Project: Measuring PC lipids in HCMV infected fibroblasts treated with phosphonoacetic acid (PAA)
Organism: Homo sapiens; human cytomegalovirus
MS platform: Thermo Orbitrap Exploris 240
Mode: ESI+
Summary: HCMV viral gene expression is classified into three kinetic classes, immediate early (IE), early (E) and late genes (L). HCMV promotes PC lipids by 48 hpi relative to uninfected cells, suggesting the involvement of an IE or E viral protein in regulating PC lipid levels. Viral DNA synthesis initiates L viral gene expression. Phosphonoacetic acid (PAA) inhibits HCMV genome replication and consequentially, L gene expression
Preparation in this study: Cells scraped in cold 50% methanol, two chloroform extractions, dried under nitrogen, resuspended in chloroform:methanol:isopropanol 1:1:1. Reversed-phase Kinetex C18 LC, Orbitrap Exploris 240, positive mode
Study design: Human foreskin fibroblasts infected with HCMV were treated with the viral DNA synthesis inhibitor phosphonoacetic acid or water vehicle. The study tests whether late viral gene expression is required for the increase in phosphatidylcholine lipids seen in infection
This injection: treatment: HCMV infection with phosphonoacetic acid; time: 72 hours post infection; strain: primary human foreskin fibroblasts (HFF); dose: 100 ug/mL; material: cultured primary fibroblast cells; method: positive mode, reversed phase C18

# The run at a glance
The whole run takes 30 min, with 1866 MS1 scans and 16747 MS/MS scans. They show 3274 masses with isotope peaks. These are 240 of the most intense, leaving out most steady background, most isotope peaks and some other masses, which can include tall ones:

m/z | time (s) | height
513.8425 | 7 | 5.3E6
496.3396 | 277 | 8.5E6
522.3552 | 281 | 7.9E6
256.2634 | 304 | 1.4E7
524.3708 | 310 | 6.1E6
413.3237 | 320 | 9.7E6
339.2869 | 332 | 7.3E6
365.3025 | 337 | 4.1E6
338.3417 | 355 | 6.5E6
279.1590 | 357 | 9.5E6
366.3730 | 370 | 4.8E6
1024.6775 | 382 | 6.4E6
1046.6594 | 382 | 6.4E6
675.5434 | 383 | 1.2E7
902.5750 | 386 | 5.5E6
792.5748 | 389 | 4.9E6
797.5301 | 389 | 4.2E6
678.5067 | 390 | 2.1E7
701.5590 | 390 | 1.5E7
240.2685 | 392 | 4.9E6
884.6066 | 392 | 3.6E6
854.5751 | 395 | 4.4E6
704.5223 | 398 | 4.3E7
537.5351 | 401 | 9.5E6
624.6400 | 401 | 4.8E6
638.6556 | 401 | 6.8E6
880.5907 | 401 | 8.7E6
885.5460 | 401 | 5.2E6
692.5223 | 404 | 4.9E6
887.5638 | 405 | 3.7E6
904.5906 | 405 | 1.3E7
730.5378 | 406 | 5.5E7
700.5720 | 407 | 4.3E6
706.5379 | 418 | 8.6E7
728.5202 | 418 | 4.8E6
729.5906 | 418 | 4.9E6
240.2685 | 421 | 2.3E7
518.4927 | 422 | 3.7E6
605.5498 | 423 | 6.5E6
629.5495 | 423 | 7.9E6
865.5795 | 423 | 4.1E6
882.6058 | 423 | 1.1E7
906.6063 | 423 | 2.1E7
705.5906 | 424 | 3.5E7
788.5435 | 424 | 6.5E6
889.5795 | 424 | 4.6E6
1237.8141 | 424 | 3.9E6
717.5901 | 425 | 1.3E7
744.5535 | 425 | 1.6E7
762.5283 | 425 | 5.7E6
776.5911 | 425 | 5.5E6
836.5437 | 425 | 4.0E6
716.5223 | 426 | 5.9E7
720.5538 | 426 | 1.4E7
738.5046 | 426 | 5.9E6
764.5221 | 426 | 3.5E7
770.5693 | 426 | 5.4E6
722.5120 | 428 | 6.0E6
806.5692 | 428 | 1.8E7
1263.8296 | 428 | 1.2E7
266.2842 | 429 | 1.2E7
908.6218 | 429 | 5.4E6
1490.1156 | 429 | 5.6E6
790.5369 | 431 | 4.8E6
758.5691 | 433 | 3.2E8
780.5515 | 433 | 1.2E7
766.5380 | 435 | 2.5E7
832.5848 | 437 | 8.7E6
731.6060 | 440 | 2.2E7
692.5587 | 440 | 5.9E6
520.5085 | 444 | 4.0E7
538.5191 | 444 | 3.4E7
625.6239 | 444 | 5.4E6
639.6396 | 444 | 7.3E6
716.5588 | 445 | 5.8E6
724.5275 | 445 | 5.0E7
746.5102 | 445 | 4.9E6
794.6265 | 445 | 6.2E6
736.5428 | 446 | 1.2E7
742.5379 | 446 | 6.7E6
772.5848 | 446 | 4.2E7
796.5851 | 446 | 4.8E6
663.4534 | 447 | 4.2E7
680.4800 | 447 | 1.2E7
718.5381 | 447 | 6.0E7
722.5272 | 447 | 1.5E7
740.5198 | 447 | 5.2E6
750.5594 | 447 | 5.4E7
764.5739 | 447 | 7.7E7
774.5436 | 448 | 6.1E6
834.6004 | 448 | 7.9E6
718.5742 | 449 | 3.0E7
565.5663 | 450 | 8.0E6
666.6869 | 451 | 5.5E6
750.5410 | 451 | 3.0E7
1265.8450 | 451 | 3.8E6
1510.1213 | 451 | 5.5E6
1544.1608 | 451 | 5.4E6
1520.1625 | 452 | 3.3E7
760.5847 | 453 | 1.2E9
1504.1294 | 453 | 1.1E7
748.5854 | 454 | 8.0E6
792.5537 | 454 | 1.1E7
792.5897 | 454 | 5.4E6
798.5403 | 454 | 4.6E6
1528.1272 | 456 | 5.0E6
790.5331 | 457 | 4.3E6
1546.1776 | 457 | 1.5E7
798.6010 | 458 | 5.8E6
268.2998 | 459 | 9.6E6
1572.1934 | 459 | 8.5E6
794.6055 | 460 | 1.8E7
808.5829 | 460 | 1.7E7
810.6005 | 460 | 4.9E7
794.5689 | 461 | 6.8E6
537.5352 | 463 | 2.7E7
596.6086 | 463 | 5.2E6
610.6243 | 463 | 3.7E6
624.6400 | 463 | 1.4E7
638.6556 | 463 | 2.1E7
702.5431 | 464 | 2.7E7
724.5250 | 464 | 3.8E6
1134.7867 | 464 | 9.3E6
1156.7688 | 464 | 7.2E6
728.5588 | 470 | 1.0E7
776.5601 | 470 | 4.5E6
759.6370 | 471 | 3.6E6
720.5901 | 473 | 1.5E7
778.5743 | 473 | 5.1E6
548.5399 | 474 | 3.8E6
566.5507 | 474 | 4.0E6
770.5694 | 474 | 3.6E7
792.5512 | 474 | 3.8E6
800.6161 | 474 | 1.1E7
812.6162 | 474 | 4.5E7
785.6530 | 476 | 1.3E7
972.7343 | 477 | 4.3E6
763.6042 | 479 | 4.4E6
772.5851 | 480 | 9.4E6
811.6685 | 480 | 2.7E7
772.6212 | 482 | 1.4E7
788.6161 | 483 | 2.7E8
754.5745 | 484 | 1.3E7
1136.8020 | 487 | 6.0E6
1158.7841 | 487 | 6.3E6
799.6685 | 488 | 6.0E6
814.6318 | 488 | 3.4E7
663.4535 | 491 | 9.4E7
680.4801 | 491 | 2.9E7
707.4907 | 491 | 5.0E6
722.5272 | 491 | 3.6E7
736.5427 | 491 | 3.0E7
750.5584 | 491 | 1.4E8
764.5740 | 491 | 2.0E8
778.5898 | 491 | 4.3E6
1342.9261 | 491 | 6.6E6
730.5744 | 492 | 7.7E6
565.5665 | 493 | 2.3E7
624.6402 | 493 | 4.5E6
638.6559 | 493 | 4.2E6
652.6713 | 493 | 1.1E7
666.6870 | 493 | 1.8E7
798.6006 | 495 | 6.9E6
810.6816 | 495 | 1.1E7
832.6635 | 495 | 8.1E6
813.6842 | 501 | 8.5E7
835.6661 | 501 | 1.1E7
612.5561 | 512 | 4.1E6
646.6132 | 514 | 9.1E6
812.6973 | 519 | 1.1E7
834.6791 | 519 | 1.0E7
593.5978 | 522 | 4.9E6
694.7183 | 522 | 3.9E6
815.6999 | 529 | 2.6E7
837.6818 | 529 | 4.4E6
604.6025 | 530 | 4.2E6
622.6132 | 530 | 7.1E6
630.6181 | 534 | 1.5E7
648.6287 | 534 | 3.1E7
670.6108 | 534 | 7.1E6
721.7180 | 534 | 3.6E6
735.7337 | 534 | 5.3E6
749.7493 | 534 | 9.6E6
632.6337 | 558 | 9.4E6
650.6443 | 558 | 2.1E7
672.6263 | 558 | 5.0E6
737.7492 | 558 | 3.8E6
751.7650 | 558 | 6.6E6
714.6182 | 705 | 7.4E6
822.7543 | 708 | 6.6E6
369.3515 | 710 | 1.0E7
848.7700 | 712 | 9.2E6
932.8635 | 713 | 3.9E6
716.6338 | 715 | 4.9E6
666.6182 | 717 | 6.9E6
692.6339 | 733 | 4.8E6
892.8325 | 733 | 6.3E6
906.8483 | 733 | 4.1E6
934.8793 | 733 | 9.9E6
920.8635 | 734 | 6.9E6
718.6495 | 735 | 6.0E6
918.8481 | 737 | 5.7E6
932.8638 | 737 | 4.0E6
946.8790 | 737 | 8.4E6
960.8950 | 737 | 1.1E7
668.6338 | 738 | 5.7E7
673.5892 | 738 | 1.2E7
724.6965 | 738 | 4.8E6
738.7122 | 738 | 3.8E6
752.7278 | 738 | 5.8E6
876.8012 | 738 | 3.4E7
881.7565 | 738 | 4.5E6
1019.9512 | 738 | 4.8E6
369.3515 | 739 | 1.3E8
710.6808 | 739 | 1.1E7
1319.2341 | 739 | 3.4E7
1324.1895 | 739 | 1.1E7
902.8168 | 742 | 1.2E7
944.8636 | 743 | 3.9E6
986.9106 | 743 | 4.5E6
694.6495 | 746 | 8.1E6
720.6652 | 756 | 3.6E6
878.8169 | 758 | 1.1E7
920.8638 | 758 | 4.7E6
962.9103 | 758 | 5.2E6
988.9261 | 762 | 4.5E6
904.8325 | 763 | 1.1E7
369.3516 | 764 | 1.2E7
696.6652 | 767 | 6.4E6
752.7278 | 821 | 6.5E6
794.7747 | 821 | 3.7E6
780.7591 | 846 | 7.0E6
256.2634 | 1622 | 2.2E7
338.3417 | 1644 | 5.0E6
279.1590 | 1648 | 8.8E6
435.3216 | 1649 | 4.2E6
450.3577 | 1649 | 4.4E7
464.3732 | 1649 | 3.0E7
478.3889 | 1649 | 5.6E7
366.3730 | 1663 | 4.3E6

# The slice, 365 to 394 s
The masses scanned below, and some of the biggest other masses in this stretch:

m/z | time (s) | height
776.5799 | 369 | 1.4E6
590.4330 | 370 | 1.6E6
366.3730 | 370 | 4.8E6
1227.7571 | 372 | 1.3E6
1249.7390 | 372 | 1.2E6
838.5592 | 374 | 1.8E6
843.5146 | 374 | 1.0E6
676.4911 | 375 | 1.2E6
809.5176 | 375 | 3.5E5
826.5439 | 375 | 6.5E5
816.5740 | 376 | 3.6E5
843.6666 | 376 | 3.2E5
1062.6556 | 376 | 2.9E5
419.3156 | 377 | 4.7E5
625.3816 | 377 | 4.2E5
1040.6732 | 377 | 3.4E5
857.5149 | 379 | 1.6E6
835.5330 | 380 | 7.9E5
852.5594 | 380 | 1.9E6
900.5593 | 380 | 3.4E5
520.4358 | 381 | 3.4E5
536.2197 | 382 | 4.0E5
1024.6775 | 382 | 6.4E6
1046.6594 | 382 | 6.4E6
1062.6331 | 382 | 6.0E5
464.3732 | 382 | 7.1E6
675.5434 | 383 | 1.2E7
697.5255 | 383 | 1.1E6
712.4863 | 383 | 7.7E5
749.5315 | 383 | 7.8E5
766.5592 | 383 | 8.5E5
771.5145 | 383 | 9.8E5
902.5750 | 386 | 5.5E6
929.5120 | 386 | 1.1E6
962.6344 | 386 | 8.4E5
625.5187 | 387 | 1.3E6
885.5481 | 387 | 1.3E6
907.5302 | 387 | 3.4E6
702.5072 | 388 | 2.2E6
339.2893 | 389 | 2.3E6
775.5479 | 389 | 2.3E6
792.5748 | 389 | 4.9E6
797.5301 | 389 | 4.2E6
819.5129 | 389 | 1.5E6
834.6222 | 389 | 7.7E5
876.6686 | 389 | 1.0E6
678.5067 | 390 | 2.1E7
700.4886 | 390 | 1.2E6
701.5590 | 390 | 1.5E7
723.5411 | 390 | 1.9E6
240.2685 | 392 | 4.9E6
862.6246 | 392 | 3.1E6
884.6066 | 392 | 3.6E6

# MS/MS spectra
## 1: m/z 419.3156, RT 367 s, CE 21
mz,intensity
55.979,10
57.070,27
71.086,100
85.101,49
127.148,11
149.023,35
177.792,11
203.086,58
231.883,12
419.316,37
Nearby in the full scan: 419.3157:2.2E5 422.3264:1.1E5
Likely formula C26H42O4 ([M+H]+, ion C26H43O4+). Confidence 0.94. Class: Benzene and substituted derivatives.
Peaks:
- 419.316 precursor
- 149.023 C8H5O3+
- 127.148 C9H19+
- 85.101 C6H13+
- 71.086 C5H11+
- 57.070 C4H9+

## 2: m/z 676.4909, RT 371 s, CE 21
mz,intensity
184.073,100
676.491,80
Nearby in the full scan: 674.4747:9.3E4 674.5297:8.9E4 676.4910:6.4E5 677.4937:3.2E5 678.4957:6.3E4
Lipid PC 28:1 (C36H70NO8P, [M+H]+); chains and positions are not fixed. Confidence 0.99.
Peaks:
- 676.491 precursor
- 184.073 C5H15NO4P+

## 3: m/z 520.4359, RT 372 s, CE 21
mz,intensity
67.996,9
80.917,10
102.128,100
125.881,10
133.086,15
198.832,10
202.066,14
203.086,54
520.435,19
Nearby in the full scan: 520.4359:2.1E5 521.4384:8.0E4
Formula candidates: C32H58NO4+ 0.87. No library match.

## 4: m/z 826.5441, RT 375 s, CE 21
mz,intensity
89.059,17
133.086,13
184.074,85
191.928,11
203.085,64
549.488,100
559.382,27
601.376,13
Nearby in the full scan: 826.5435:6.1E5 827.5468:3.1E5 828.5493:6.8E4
Ion formula probably C41H81NO13P+. Confidence 0.74.
Peaks:
- 559.382 C30H55O9+
- 549.488 C35H65O4+
- 203.085 C16H11+
- 184.074 C5H15NO4P+
- 133.086 C6H13O3+
- 89.059 C4H9O2+

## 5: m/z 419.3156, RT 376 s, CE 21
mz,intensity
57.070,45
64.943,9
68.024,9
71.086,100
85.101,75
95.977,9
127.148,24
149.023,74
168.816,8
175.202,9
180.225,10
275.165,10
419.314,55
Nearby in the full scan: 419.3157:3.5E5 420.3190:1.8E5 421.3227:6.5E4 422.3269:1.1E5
Likely formula C26H42O4 ([M+H]+, ion C26H43O4+). Confidence 0.95. Class: Benzene and substituted derivatives.
Peaks:
- 419.314 precursor
- 275.165 C17H23O3+
- 149.023 C8H5O3+
- 127.148 C9H19+
- 85.101 C6H13+
- 71.086 C5H11+
- 57.070 C4H9+

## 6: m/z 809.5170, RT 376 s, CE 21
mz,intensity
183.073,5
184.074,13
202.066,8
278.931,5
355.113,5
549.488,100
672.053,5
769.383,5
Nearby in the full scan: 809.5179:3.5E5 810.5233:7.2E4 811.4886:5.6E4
Likely formula C41H77O13P ([M+H]+, ion C41H78O13P+). Confidence 0.74.
Peaks:
- 549.488 C35H65O4+

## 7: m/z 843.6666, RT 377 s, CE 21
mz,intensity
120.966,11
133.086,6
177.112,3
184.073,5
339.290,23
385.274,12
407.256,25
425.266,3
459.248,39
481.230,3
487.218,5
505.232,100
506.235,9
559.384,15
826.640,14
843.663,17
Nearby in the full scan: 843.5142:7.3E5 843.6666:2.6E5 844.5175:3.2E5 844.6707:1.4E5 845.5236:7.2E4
No formula scored well. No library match. The spectrum may be mixed.

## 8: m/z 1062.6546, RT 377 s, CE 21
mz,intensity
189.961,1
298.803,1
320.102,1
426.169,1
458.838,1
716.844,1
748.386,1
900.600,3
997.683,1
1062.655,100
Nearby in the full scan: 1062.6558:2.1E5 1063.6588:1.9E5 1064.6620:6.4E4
Likely formula C52H97NO19 ([M+Na]+, ion C52H97NNaO19+). This ion alone may not settle the call. Confidence 0.82.
Peaks:
- 1062.655 precursor
- 900.600 C46H87NNaO14+
- 748.386 C34H61NaO16+•
- 426.169 C27H24NO4+

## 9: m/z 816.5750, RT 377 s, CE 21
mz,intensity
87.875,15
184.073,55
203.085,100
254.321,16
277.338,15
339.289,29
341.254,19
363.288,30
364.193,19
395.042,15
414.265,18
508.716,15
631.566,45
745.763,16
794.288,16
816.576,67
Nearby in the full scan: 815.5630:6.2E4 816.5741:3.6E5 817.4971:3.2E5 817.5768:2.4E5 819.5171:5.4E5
phosphatidylserine; PS 38:2; C44H82NO10P; [M+H]+.
Peaks:
- 816.576 precursor
- 631.566 C41H75O4+
- 363.288 C23H39O3+
- 339.289 C21H39O3+
- 203.085 C16H11+

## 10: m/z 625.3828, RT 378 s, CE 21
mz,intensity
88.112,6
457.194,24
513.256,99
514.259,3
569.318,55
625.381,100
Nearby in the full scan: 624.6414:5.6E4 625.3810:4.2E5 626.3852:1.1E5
Formula candidates: C29H58N2O10P+ 0.18. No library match.

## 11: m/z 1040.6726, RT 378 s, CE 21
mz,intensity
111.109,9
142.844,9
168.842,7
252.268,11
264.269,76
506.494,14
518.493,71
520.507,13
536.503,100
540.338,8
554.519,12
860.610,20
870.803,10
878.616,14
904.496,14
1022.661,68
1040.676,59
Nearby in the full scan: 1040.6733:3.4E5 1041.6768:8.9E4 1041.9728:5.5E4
Comes out with scan 8, and the two masses fit one molecule, C52H97NO19, as [M+Na]+ there and [M+H]+ here. So this ion is probably C52H98NO19+.
Peaks:
- 1040.676 precursor
- 1022.661 C52H96NO18+
- 860.610 C46H86NO13+
- 518.493 C34H64NO2+
- 506.494 C33H64NO2+
- 264.269 C18H34N+
- 252.268 C17H34N+

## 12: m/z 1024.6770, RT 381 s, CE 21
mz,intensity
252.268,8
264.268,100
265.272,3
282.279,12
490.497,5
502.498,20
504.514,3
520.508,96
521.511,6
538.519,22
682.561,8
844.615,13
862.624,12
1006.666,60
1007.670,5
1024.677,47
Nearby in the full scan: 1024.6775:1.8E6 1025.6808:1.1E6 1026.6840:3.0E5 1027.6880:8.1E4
Likely formula C52H97NO18 ([M+H]+, ion C52H98NO18+). Confidence 0.97. Class: Sphingolipids.
Structure candidates for C52H97NO18 [M+H]+, most likely first:
- CCCCCCCCCCCCCC=CC(O)C(COC1OC(CO)C(OC2OC(CO)C(OC3OC(CO)C(O)C(O)C3O)C(O)C2O)C(O)C1O)NC(=O)CCCCCCCCCCCCCCC 29%
- iGb3Cer d18:1/16:0, CCCCCCCCCCCCCC=CC(O)C(COC1OC(CO)C(OC2OC(CO)C(O)C(OC3OC(CO)C(O)C(O)C3O)C2O)C(O)C1O)NC(=O)CCCCCCCCCCCCCCC 9%
- CCCCCCCCCCCCCC=CC(O)C(COC1OC(COC2OC(COC3OC(CO)C(O)C(O)C3O)C(O)C(O)C2O)C(O)C(O)C1O)NC(=O)CCCCCCCCCCCCCCC 5%
- something else 57%
Peaks:
- 1024.677 precursor
- 1006.666 C52H96NO17+
- 862.624 C46H88NO13+
- 844.615 C46H86NO12+
- 682.561 C40H76NO7+
- 502.498 C34H64NO+
- 490.497 C33H64NO+
- 282.279 C18H36NO+
- 264.268 C18H34N+
- 252.268 C17H34N+

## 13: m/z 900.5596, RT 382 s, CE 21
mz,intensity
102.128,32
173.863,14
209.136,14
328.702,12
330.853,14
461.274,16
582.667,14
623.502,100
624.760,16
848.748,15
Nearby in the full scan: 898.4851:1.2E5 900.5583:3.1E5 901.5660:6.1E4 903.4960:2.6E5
Ion formula probably C45H84NNaO13P+. This ion alone may not settle the call. Confidence 0.79.
Peaks:
- 461.274 C23H41O9+
- 102.128 C6H16N+

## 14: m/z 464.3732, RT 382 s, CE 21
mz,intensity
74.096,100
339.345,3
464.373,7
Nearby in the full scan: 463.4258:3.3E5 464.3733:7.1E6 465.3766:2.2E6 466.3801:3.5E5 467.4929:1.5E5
Ion formula probably C28H50NO4+. Confidence 0.78.
Peaks:
- 464.373 precursor
- 74.096 C4H12N+

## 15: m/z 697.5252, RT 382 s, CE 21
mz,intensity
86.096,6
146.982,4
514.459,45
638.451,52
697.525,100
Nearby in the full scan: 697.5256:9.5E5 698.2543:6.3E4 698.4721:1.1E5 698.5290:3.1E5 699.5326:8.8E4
Lipid SM 32:1;O2 (C37H75N2O6P, [M+Na]+); chains and positions are not fixed. Confidence 0.96.
Peaks:
- 697.525 precursor
- 638.451 C34H66NNaO6P+
- 514.459 C32H61NNaO2+
- 146.982 C2H5NaO4P+
- 86.096 C5H12N+

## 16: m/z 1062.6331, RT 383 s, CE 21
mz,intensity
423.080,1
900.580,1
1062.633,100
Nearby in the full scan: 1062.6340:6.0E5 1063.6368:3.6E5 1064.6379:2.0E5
Elutes with scan 12, and the two masses fit one molecule, C52H97NO18, as [M+H]+ there and [M+K]+ here. [M+K]+ of C52H97NO18; a weak lead is iGb3Cer d18:1/16:0, CCCCCCCCCCCCCC=CC(O)C(COC1OC(CO)C(OC2OC(CO)C(O)C(OC3OC(CO)C(O)C(O)C3O)C2O)C(O)C1O)NC(=O)CCCCCCCCCCCCCCC or something close to it. Confidence 0.52. Class: Sphingolipids. This ion alone may not settle the call.
Peaks:
- 1062.633 precursor
- 900.580 C46H87KNO13+

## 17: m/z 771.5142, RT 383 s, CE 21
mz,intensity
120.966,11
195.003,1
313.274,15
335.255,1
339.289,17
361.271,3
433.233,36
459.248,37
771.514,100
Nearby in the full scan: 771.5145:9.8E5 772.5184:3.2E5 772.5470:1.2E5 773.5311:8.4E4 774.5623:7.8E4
Ion formula probably C40H77NaO10P+.
Peaks:
- 771.514 precursor
- 459.248 C21H41NaO7P+
- 433.233 C19H39NaO7P+
- 361.271 C21H38NaO3+
- 339.289 C21H39O3+
- 313.274 C19H37O3+

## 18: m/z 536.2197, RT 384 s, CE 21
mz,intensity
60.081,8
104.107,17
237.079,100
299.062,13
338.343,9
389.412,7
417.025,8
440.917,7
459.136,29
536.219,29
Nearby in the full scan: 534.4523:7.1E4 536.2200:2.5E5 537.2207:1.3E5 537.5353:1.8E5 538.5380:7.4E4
No formula scored well. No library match.

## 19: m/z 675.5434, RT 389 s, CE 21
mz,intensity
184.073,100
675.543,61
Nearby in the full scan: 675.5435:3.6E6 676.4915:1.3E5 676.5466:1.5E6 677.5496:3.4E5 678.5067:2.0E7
Elutes with scan 15, and together they fit one molecule, C37H75N2O6P, as [M+Na]+ there and [M+H]+ here. That would make the ion C37H76N2O6P+.
Peaks:
- 675.543 precursor
- 184.073 C5H15NO4P+

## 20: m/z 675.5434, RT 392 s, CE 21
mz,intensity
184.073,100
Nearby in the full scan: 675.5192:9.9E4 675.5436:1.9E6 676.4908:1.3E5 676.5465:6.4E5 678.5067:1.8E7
Comes out with scan 15, and together they fit one molecule, C37H75N2O6P, as [M+Na]+ there and [M+H]+ here. So this ion is probably C37H76N2O6P+.
Peaks:
- 184.073 C5H15NO4P+

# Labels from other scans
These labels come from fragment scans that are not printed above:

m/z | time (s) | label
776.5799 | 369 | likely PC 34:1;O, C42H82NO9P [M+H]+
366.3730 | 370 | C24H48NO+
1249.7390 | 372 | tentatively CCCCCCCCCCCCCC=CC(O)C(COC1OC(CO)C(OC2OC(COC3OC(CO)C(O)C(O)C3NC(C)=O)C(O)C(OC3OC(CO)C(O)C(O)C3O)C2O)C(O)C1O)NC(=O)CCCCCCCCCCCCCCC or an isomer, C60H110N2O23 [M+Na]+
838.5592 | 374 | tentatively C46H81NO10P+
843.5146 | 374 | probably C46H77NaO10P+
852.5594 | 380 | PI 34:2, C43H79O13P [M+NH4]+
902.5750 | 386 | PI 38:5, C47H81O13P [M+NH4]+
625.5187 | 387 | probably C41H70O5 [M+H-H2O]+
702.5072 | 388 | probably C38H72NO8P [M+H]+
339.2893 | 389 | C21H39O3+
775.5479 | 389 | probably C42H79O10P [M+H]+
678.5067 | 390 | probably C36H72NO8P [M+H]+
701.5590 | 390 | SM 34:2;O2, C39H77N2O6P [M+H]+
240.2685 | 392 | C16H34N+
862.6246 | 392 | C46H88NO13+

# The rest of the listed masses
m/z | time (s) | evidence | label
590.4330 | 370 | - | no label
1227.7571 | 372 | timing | probably [M+H]+ of the molecule that gives 1249.7390 (C60H110N2O23)
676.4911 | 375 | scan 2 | PC 28:1, C36H70NO8P [M+H]+
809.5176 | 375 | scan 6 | probably C41H77O13P [M+H]+
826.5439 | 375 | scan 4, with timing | probably [M+NH4]+ of the molecule that gives 809.5176 (C41H77O13P)
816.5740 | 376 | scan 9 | PS 38:2, C44H82NO10P [M+H]+
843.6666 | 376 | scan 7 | no label
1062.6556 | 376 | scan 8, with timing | probably [M+Na]+ of the molecule that gives 1040.6732 (C52H97NO19)
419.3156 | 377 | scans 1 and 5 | probably C26H42O4 [M+H]+
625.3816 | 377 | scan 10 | no label
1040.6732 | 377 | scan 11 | probably C52H97NO19 [M+H]+
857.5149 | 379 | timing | probably [M+Na]+ of the molecule that gives 852.5594 (PI 34:2)
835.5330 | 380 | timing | probably [M+H]+ of the molecule that gives 852.5594 (PI 34:2)
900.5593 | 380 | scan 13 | tentatively C45H84NNaO13P+
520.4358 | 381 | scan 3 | no label
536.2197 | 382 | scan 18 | no label
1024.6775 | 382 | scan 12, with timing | probably [M+H]+ of the molecule that gives 1062.6331 (tentatively iGb3Cer d18:1/16:0 or an isomer)
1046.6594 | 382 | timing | probably [M+Na]+ of the molecule that gives 1062.6331 (tentatively iGb3Cer d18:1/16:0 or an isomer)
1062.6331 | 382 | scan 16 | tentatively iGb3Cer d18:1/16:0 or an isomer, C52H97NO18 [M+K]+
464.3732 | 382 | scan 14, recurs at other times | tentatively C28H50NO4+ (perhaps background, or a peak's tail)
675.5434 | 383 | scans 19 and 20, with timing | probably [M+H]+ of the molecule that gives 697.5255 (SM 32:1;O2)
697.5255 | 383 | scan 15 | SM 32:1;O2, C37H75N2O6P [M+Na]+
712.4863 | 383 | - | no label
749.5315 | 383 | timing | probably [M+H]+ of the molecule that gives 771.5145 (tentatively C40H77O10P)
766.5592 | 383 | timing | probably [M+NH4]+ of the molecule that gives 771.5145 (tentatively C40H77O10P)
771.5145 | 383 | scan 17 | tentatively C40H77NaO10P+, which with 749.5315 and 766.5592 fits [M+Na]+ of C40H77O10P
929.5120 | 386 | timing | probably [M+2Na-H]+ of the molecule that gives 902.5750 (PI 38:5)
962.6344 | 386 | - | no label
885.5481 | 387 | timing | probably [M+H]+ of the molecule that gives 902.5750 (PI 38:5)
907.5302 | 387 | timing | probably [M+Na]+ of the molecule that gives 902.5750 (PI 38:5)
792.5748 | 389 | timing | probably [M+NH4]+ of the molecule that gives 775.5479 (C42H79O10P)
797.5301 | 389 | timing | probably [M+Na]+ of the molecule that gives 775.5479 (C42H79O10P)
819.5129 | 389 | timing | probably [M+2Na-H]+ of the molecule that gives 775.5479 (C42H79O10P)
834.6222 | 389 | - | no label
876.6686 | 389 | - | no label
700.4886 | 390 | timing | probably [M+Na]+ of the molecule that gives 678.5067 (C36H72NO8P)
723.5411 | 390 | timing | probably [M+Na]+ of the molecule that gives 701.5590 (SM 34:2;O2)
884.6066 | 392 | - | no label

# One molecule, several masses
- At 372 s, 2 masses probably come from one molecule, tentatively CCCCCCCCCCCCCC=CC(O)C(COC1OC(CO)C(OC2OC(COC3OC(CO)C(O)C(O)C3NC(C)=O)C(O)C(OC3OC(CO)C(O)C(O)C3O)C2O)C(O)C1O)NC(=O)CCCCCCCCCCCCCCC or an isomer (C60H110N2O23): 1249.7390 [M+Na]+ and 1227.7571 [M+H]+.
- At 375 s, 2 masses probably come from one molecule, C41H77O13P: 809.5176 [M+H]+ and 826.5439 [M+NH4]+.
- At 377 s, 2 masses probably come from one molecule, C52H97NO19: 1040.6732 [M+H]+ and 1062.6556 [M+Na]+.
- At 380 s, 3 masses probably come from one molecule, PI 34:2 (C43H79O13P): 852.5594 [M+NH4]+, 835.5330 [M+H]+ and 857.5149 [M+Na]+.
- At 382 s, 3 masses probably come from one molecule, tentatively iGb3Cer d18:1/16:0 or an isomer (C52H97NO18): 1062.6331 [M+K]+, 1024.6775 [M+H]+ and 1046.6594 [M+Na]+.
- At 383 s, 2 masses probably come from one molecule, SM 32:1;O2 (C37H75N2O6P): 697.5255 [M+Na]+ and 675.5434 [M+H]+.
- At 383 s, 3 masses probably come from one molecule, C40H77O10P: 771.5145 [M+Na]+, 749.5315 [M+H]+ and 766.5592 [M+NH4]+.
- At 386 s, 4 masses probably come from one molecule, PI 38:5 (C47H81O13P): 902.5750 [M+NH4]+, 885.5481 [M+H]+, 907.5302 [M+Na]+ and 929.5120 [M+2Na-H]+.
- At 389 s, 4 masses probably come from one molecule, C42H79O10P: 775.5479 [M+H]+, 797.5301 [M+Na]+, 792.5748 [M+NH4]+ and 819.5129 [M+2Na-H]+.
- At 390 s, 2 masses probably come from one molecule, SM 34:2;O2 (C39H77N2O6P): 701.5590 [M+H]+ and 723.5411 [M+Na]+.
- At 390 s, 2 masses probably come from one molecule, C36H72NO8P: 678.5067 [M+H]+ and 700.4886 [M+Na]+.